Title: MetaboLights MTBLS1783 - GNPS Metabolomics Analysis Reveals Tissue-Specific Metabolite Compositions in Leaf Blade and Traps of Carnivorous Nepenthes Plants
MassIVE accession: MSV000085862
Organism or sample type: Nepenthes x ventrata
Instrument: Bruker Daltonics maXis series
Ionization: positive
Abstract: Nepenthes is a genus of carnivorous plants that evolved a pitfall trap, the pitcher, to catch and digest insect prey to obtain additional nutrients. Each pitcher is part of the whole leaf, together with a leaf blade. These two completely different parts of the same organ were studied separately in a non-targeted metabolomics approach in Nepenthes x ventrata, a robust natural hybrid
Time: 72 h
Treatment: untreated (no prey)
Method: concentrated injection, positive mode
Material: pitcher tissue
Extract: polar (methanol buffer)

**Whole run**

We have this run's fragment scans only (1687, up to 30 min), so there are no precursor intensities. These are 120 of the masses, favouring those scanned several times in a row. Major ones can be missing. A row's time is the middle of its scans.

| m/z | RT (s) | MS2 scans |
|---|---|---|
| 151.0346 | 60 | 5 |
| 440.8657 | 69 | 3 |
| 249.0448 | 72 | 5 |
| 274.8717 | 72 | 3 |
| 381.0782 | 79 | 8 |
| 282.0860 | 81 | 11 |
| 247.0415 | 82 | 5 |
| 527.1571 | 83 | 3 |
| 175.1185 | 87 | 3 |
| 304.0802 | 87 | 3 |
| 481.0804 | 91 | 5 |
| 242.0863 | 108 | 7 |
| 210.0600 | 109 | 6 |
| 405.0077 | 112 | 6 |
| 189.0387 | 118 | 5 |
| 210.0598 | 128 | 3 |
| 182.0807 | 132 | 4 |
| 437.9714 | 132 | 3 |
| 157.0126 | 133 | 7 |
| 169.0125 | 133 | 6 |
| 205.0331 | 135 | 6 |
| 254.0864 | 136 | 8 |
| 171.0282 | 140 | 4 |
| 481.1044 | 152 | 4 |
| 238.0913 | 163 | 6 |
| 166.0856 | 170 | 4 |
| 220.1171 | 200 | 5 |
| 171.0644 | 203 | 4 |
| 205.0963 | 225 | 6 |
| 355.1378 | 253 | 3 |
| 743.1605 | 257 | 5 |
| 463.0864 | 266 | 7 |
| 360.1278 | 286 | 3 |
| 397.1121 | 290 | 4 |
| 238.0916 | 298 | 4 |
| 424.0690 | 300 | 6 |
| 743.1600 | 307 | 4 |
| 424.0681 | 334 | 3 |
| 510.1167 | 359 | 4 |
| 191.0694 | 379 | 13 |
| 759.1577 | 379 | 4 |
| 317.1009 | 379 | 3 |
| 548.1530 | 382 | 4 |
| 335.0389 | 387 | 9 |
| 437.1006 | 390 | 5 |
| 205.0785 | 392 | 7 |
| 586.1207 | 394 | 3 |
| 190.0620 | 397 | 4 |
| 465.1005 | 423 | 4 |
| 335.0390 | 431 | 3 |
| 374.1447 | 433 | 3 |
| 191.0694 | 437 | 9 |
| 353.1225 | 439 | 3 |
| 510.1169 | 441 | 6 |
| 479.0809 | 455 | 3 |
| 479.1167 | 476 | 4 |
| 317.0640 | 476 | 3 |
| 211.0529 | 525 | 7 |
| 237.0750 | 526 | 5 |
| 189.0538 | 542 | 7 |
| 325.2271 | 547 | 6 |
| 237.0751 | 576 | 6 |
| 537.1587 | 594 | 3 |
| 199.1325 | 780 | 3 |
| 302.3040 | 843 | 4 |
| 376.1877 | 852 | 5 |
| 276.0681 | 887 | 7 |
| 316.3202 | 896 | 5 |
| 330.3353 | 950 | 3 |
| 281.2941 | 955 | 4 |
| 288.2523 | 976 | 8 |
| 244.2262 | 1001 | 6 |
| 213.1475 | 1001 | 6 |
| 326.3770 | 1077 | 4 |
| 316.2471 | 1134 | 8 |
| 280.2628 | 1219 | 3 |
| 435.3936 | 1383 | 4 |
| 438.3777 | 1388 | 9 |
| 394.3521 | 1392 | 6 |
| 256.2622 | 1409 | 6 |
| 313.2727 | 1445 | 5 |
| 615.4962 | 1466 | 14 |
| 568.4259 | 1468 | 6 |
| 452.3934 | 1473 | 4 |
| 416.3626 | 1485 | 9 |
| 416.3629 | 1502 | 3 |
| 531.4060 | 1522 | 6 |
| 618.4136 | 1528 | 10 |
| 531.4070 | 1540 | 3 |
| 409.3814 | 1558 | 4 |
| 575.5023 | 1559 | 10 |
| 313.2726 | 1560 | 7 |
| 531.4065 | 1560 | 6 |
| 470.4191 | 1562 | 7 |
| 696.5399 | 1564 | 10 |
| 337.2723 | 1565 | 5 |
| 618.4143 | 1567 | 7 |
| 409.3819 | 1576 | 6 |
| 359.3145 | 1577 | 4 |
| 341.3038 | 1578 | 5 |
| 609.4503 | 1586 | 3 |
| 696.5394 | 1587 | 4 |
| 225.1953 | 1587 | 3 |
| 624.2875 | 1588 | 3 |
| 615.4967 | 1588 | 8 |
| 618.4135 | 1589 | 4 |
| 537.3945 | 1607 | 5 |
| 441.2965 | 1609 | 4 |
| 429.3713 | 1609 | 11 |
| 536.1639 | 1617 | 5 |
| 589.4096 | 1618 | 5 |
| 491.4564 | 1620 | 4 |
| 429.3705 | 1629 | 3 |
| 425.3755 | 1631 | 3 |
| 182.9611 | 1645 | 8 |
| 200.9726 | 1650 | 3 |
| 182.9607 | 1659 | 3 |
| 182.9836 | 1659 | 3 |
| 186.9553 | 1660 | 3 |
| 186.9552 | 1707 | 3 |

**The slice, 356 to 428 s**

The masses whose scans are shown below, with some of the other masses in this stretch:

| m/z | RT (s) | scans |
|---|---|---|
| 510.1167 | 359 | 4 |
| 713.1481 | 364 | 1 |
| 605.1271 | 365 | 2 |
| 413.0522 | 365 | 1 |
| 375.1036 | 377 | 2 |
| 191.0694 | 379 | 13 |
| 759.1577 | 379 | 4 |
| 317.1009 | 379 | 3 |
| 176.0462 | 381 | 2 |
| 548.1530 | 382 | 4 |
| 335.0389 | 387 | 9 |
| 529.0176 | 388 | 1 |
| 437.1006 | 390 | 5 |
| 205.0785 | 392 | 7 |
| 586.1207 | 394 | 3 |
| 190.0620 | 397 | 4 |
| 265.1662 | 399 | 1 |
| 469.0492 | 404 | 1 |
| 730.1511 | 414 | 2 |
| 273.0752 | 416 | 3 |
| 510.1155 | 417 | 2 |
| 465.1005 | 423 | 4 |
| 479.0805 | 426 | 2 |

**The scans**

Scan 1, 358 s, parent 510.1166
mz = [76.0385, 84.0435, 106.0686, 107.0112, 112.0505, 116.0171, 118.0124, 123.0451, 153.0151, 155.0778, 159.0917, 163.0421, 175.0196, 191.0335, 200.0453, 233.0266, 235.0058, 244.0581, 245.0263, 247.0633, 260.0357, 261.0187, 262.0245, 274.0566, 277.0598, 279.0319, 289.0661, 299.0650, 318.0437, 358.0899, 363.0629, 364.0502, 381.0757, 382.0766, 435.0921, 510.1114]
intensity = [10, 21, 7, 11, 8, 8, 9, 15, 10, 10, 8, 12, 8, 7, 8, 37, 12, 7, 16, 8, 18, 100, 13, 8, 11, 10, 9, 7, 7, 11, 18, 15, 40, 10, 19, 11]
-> Neutral losses: C5H7NO3 to 381.0757. Fragments with one fitting formula: 76.0385 C2H6NO2+.

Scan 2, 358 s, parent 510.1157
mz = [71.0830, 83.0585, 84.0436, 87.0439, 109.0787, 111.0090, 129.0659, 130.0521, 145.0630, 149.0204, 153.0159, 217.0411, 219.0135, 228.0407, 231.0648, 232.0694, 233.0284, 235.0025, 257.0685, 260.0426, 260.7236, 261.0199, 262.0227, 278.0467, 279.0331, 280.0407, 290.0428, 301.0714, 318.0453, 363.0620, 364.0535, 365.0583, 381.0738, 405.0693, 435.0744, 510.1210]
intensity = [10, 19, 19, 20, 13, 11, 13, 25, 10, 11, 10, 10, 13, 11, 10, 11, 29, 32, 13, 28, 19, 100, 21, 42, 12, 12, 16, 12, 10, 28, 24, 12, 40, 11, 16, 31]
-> Neutral losses: C5H7NO3 to 381.0738. Fragments with one fitting formula: 87.0439 C4H7O2+.

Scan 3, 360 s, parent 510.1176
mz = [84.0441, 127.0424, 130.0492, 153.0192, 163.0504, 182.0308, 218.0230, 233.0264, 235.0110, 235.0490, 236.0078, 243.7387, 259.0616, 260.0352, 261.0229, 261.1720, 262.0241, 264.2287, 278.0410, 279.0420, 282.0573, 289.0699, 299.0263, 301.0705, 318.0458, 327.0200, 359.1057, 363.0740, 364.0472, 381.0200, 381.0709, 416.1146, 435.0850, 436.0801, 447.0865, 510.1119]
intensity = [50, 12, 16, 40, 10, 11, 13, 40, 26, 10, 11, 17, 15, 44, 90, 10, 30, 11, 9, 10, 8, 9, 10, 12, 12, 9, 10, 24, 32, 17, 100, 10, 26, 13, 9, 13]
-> Neutral losses: C2H5NO2 to 435.0850. Fragments with one fitting formula: 130.0492 C5H8NO3+, 84.0441 C4H6NO+. Possible markers: 84.0441 (glutamate or glutamine fragment).

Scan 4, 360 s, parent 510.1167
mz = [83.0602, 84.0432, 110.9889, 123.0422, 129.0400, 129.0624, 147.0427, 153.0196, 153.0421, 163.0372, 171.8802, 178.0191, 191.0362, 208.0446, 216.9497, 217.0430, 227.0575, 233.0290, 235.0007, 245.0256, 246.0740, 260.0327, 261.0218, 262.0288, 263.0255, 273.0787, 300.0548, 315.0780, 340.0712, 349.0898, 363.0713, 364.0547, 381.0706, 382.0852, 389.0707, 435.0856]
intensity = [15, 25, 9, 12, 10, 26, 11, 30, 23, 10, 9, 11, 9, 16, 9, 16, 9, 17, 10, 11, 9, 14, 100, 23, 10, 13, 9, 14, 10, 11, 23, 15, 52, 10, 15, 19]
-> Neutral losses: C2H5NO2 to 435.0856. Fragments with one fitting formula: 83.0602 C4H7N2+.

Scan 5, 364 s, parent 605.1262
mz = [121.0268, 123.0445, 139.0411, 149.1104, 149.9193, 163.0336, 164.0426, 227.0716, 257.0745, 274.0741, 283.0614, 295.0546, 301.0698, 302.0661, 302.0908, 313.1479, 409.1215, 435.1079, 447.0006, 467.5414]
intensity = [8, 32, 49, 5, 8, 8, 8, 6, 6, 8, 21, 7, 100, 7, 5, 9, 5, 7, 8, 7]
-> C31H25O13+; most likely C31H24O13 as [M+H]+. No structure assigned.
Annotated peaks: m/z 123.0445 C7H7O2+ | m/z 283.0614 C16H11O5+ | m/z 301.0698 C16H13O6+ | m/z 435.1079 C24H19O8+

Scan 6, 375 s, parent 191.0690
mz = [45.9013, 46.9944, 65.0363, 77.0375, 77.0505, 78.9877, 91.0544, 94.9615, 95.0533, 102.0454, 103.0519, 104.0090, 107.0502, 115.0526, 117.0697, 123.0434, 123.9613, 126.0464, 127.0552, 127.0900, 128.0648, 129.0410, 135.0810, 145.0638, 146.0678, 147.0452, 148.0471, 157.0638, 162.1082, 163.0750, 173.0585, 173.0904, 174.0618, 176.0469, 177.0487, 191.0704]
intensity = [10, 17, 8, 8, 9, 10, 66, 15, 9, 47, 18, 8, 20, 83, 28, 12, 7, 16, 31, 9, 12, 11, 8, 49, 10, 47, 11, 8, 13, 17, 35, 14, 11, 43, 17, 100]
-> Ion formula C11H11O3+; adduct and structure open. A better scan would help confirm this.

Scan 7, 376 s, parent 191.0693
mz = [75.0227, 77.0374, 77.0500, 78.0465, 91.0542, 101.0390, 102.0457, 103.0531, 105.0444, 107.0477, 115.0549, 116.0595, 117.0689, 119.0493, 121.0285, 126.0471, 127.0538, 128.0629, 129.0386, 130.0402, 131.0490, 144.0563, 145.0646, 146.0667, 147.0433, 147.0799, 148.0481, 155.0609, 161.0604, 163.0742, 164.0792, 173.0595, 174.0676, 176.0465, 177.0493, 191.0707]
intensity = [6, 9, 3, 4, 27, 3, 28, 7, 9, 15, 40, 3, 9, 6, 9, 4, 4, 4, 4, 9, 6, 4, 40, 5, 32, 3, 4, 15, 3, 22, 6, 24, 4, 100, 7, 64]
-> Ion formula C11H11O3+; adduct and structure open.
Annotated peaks: m/z 77.0374 C6H5+ | m/z 91.0542 C7H7+ | m/z 102.0457 C8H6+• | m/z 103.0531 C8H7+ loss of C3H4O3 | m/z 107.0477 C7H7O+ loss of C4H4O2 | m/z 115.0549 C9H7+ loss of C2H4O3 | m/z 117.0689 C9H9+ loss of C2H2O3 | m/z 119.0493 C8H7O+ loss of C3H4O2 | m/z 121.0285 C7H5O2+ loss of C4H6O | m/z 131.0490 C9H7O+ loss of C2H4O2 | m/z 145.0646 C10H9O+ loss of CH2O2 | m/z 147.0433 C9H7O2+ loss of C2H4O | m/z 163.0742 C10H11O2+ loss of CO | m/z 173.0595 C11H9O2+ loss of H2O | m/z 176.0465 C10H8O3+• | m/z 191.0707 precursor

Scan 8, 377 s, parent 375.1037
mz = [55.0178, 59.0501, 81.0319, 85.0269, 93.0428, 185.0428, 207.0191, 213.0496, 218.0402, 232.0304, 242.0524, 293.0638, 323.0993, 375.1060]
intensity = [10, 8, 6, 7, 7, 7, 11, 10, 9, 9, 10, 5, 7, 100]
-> Tentative composition C18H16N4NaO4+. A better scan would help confirm this.
Annotated peaks: m/z 55.0178 C3H3O+ | m/z 59.0501 C3H7O+ | m/z 93.0428 C3H6N2Na+ | m/z 185.0428 C7H6N4NaO+ | m/z 213.0496 C9H8N3NaO2+• | m/z 242.0524 C10H9N3NaO3+ | m/z 293.0638 C13H10N4NaO3+ loss of C5H6O | m/z 375.1060 precursor

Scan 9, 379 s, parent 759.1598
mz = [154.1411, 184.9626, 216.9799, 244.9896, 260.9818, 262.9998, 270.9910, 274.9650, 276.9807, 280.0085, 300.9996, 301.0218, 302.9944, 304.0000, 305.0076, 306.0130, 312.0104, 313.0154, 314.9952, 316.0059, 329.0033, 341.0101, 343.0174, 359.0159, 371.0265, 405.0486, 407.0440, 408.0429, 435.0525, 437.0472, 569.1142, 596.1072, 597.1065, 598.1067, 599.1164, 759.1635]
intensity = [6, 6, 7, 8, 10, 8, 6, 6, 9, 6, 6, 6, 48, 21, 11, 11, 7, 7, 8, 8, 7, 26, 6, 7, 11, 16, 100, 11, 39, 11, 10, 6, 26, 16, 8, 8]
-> Neutral losses: C6H10O5 to 597.1065, C12H20O10 to 435.0525.

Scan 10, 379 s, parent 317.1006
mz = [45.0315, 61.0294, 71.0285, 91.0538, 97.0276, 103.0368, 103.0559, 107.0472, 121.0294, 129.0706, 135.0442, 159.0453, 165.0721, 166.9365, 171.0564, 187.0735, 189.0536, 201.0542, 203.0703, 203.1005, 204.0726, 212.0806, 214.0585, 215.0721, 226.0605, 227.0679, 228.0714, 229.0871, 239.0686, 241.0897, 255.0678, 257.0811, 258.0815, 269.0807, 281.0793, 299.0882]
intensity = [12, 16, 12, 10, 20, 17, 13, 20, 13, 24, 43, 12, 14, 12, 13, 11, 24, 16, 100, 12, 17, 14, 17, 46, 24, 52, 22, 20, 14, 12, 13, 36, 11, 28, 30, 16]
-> C17H17O6+; most likely C17H16O6 as [M+H]+. No structure assigned.
Annotated peaks: m/z 61.0294 C2H5O2+ | m/z 91.0538 C7H7+ | m/z 97.0276 C5H5O2+ | m/z 129.0706 C10H9+ | m/z 135.0442 C8H7O2+ | m/z 187.0735 C12H11O2+ | m/z 189.0536 C11H9O3+ | m/z 201.0542 C12H9O3+ | m/z 203.0703 C12H11O3+ | m/z 226.0605 C14H10O3+• | m/z 227.0679 C14H11O3+ loss of C3H6O3 | m/z 229.0871 C14H13O3+ loss of C3H4O3 | m/z 239.0686 C15H11O3+ loss of C2H6O3 | m/z 257.0811 C15H13O4+ loss of C2H4O2 | m/z 269.0807 C16H13O4+ loss of CH4O2 | m/z 281.0793 C17H13O4+ loss of 2 H2O | m/z 299.0882 C17H15O5+ loss of H2O

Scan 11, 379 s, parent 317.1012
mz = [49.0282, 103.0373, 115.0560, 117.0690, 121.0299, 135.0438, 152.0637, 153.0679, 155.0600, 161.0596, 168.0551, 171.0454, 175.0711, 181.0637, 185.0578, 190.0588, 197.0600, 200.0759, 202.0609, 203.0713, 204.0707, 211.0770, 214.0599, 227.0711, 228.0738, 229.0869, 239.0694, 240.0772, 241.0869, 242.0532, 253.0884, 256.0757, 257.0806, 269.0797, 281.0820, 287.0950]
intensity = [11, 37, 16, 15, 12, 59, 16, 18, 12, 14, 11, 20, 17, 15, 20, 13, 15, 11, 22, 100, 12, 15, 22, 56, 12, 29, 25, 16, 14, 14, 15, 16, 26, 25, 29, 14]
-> C17H17O6+; most likely C17H16O6 as [M+H]+. No structure assigned.
Annotated peaks: m/z 49.0282 CH5O2+ | m/z 117.0690 C9H9+ | m/z 135.0438 C8H7O2+ | m/z 161.0596 C10H9O2+ | m/z 181.0637 C13H9O+ | m/z 185.0578 C12H9O2+ | m/z 197.0600 C13H9O2+ | m/z 202.0609 C12H10O3+• | m/z 203.0713 C12H11O3+ | m/z 227.0711 C14H11O3+ loss of C3H6O3 | m/z 229.0869 C14H13O3+ loss of C3H4O3 | m/z 239.0694 C15H11O3+ loss of C2H6O3 | m/z 240.0772 C15H12O3+• | m/z 241.0869 C15H13O3+ loss of C2H4O3 | m/z 257.0806 C15H13O4+ loss of C2H4O2 | m/z 269.0797 C16H13O4+ loss of CH4O2 | m/z 281.0820 C17H13O4+ loss of 2 H2O

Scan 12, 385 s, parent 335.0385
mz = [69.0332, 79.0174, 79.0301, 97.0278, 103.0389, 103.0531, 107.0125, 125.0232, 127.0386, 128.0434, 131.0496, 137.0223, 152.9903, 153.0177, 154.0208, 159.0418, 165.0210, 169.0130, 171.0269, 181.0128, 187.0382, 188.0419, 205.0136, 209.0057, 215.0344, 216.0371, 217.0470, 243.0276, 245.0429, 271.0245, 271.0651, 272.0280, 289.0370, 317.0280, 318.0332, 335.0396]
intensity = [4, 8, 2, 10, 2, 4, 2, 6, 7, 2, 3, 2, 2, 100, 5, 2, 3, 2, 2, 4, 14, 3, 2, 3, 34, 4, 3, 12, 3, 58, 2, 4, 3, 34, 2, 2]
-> C15H11O9+; most likely C15H10O9 as [M+H]+. No structure assigned.
Annotated peaks: m/z 79.0174 C5H3O+ | m/z 97.0278 C5H5O2+ | m/z 125.0232 C6H5O3+ | m/z 153.0177 C7H5O4+ | m/z 187.0382 C11H7O3+ | m/z 215.0344 C12H7O4+ | m/z 243.0276 C13H7O5+ loss of C2H4O4 | m/z 317.0280 C15H9O8+ loss of H2O | m/z 335.0396 precursor

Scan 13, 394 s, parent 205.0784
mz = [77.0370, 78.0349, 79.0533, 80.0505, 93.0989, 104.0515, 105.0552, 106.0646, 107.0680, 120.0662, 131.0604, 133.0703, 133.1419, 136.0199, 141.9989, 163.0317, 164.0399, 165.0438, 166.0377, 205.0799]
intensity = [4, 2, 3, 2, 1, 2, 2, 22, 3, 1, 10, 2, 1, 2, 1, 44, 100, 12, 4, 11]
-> C11H13N2S+; most likely C11H12N2S as [M+H]+. No structure assigned.
Structure candidates for C11H12N2S [M+H]+, most likely first: 6-methyl-2-prop-2-enylsulfanyl-1H-benzimidazole, C=CCSc1nc2ccc(C)cc2[nH]1 (38%) | 4-methyl-2-prop-2-enylsulfanyl-1H-benzimidazole, C=CCSc1nc2c(C)cccc2[nH]1 (4%) | other (58%)
Annotated peaks: m/z 106.0646 C7H8N+ loss of C4H5NS | m/z 131.0604 C8H7N2+ loss of C3H6S | m/z 163.0317 C8H7N2S+ loss of C3H6 | m/z 164.0399 C8H8N2S+• | m/z 205.0799 precursor

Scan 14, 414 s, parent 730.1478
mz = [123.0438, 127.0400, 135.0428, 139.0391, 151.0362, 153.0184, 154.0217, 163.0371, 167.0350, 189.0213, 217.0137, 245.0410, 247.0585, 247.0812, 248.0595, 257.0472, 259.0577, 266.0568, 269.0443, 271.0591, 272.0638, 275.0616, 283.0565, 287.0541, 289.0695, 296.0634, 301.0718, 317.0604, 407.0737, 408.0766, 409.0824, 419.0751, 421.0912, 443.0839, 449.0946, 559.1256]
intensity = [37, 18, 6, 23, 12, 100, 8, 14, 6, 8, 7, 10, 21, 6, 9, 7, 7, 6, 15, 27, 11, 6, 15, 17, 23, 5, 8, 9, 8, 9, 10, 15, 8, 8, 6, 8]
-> Tentative composition C37H29O16+. The selected precursor is its M+1 isotope peak.

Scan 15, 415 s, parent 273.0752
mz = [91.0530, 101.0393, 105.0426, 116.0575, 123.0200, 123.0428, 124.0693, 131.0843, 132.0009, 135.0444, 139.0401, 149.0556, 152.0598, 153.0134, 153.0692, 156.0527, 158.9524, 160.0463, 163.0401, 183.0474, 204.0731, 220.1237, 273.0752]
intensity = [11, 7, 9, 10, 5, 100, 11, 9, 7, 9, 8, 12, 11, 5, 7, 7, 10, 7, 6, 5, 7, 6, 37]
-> Ion formula C15H13O5+; adduct and structure open.
Annotated peaks: m/z 91.0530 C7H7+ | m/z 101.0393 C8H5+ | m/z 123.0428 C7H7O2+ | m/z 135.0444 C8H7O2+ | m/z 153.0692 C12H9+ | m/z 273.0752 precursor

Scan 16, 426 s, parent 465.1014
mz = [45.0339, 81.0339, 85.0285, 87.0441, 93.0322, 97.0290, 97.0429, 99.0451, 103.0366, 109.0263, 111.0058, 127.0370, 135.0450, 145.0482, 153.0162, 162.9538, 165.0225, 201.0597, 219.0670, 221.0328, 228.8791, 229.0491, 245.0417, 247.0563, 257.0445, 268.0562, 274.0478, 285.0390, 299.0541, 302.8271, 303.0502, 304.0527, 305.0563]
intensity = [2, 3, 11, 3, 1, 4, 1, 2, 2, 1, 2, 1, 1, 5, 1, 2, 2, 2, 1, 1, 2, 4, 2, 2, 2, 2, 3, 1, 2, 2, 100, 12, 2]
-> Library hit: Hyperoside; C21H20O12; [M+H]+; O=c1c(OC2OC(CO)C(O)C(O)C2O)c(-c2ccc(O)c(O)c2)oc2cc(O)cc(O)c12. Ambiguous: Isoquercitroside (O=c1c(OC2OC(C(O)CO)C(O)C2O)c(-c2ccc(O)c(O)c2)oc2cc(O)cc(O)c12) fits too. (Phenylpropanoids and polyketides > Flavonoids).
Annotated peaks: m/z 81.0339 C5H5O+ | m/z 85.0285 C4H5O2+ | m/z 97.0290 C5H5O2+ | m/z 229.0491 C13H9O4+ | m/z 257.0445 C14H9O5+ | m/z 303.0502 C15H11O7+

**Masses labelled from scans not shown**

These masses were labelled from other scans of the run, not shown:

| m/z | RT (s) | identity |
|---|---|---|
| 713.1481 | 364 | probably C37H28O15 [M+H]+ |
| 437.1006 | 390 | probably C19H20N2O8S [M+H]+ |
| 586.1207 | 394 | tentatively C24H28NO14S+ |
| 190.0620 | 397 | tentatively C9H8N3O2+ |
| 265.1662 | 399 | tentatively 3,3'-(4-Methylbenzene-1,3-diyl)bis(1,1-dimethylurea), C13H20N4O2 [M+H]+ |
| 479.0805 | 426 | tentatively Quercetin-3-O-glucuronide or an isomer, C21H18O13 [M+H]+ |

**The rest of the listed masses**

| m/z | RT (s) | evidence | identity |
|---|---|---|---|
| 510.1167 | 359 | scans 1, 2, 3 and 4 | unknown |
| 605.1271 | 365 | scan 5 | probably C31H24O13 [M+H]+ |
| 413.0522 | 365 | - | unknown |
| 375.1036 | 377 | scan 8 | tentatively C18H16N4NaO4+ |
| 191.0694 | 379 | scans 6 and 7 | probably C11H11O3+ |
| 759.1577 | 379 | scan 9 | unknown |
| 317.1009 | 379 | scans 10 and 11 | probably C17H16O6 [M+H]+ |
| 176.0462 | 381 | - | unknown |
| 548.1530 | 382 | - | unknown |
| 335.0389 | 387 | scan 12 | probably C15H10O9 [M+H]+ |
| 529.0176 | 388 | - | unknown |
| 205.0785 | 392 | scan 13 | probably C11H12N2S [M+H]+ |
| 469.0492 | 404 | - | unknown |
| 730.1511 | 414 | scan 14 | perhaps an isotope peak of C37H29O16+ |
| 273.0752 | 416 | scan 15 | C15H13O5+ |
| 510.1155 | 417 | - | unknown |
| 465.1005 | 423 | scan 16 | putatively Hyperoside or an isomer, C21H20O12 [M+H]+ |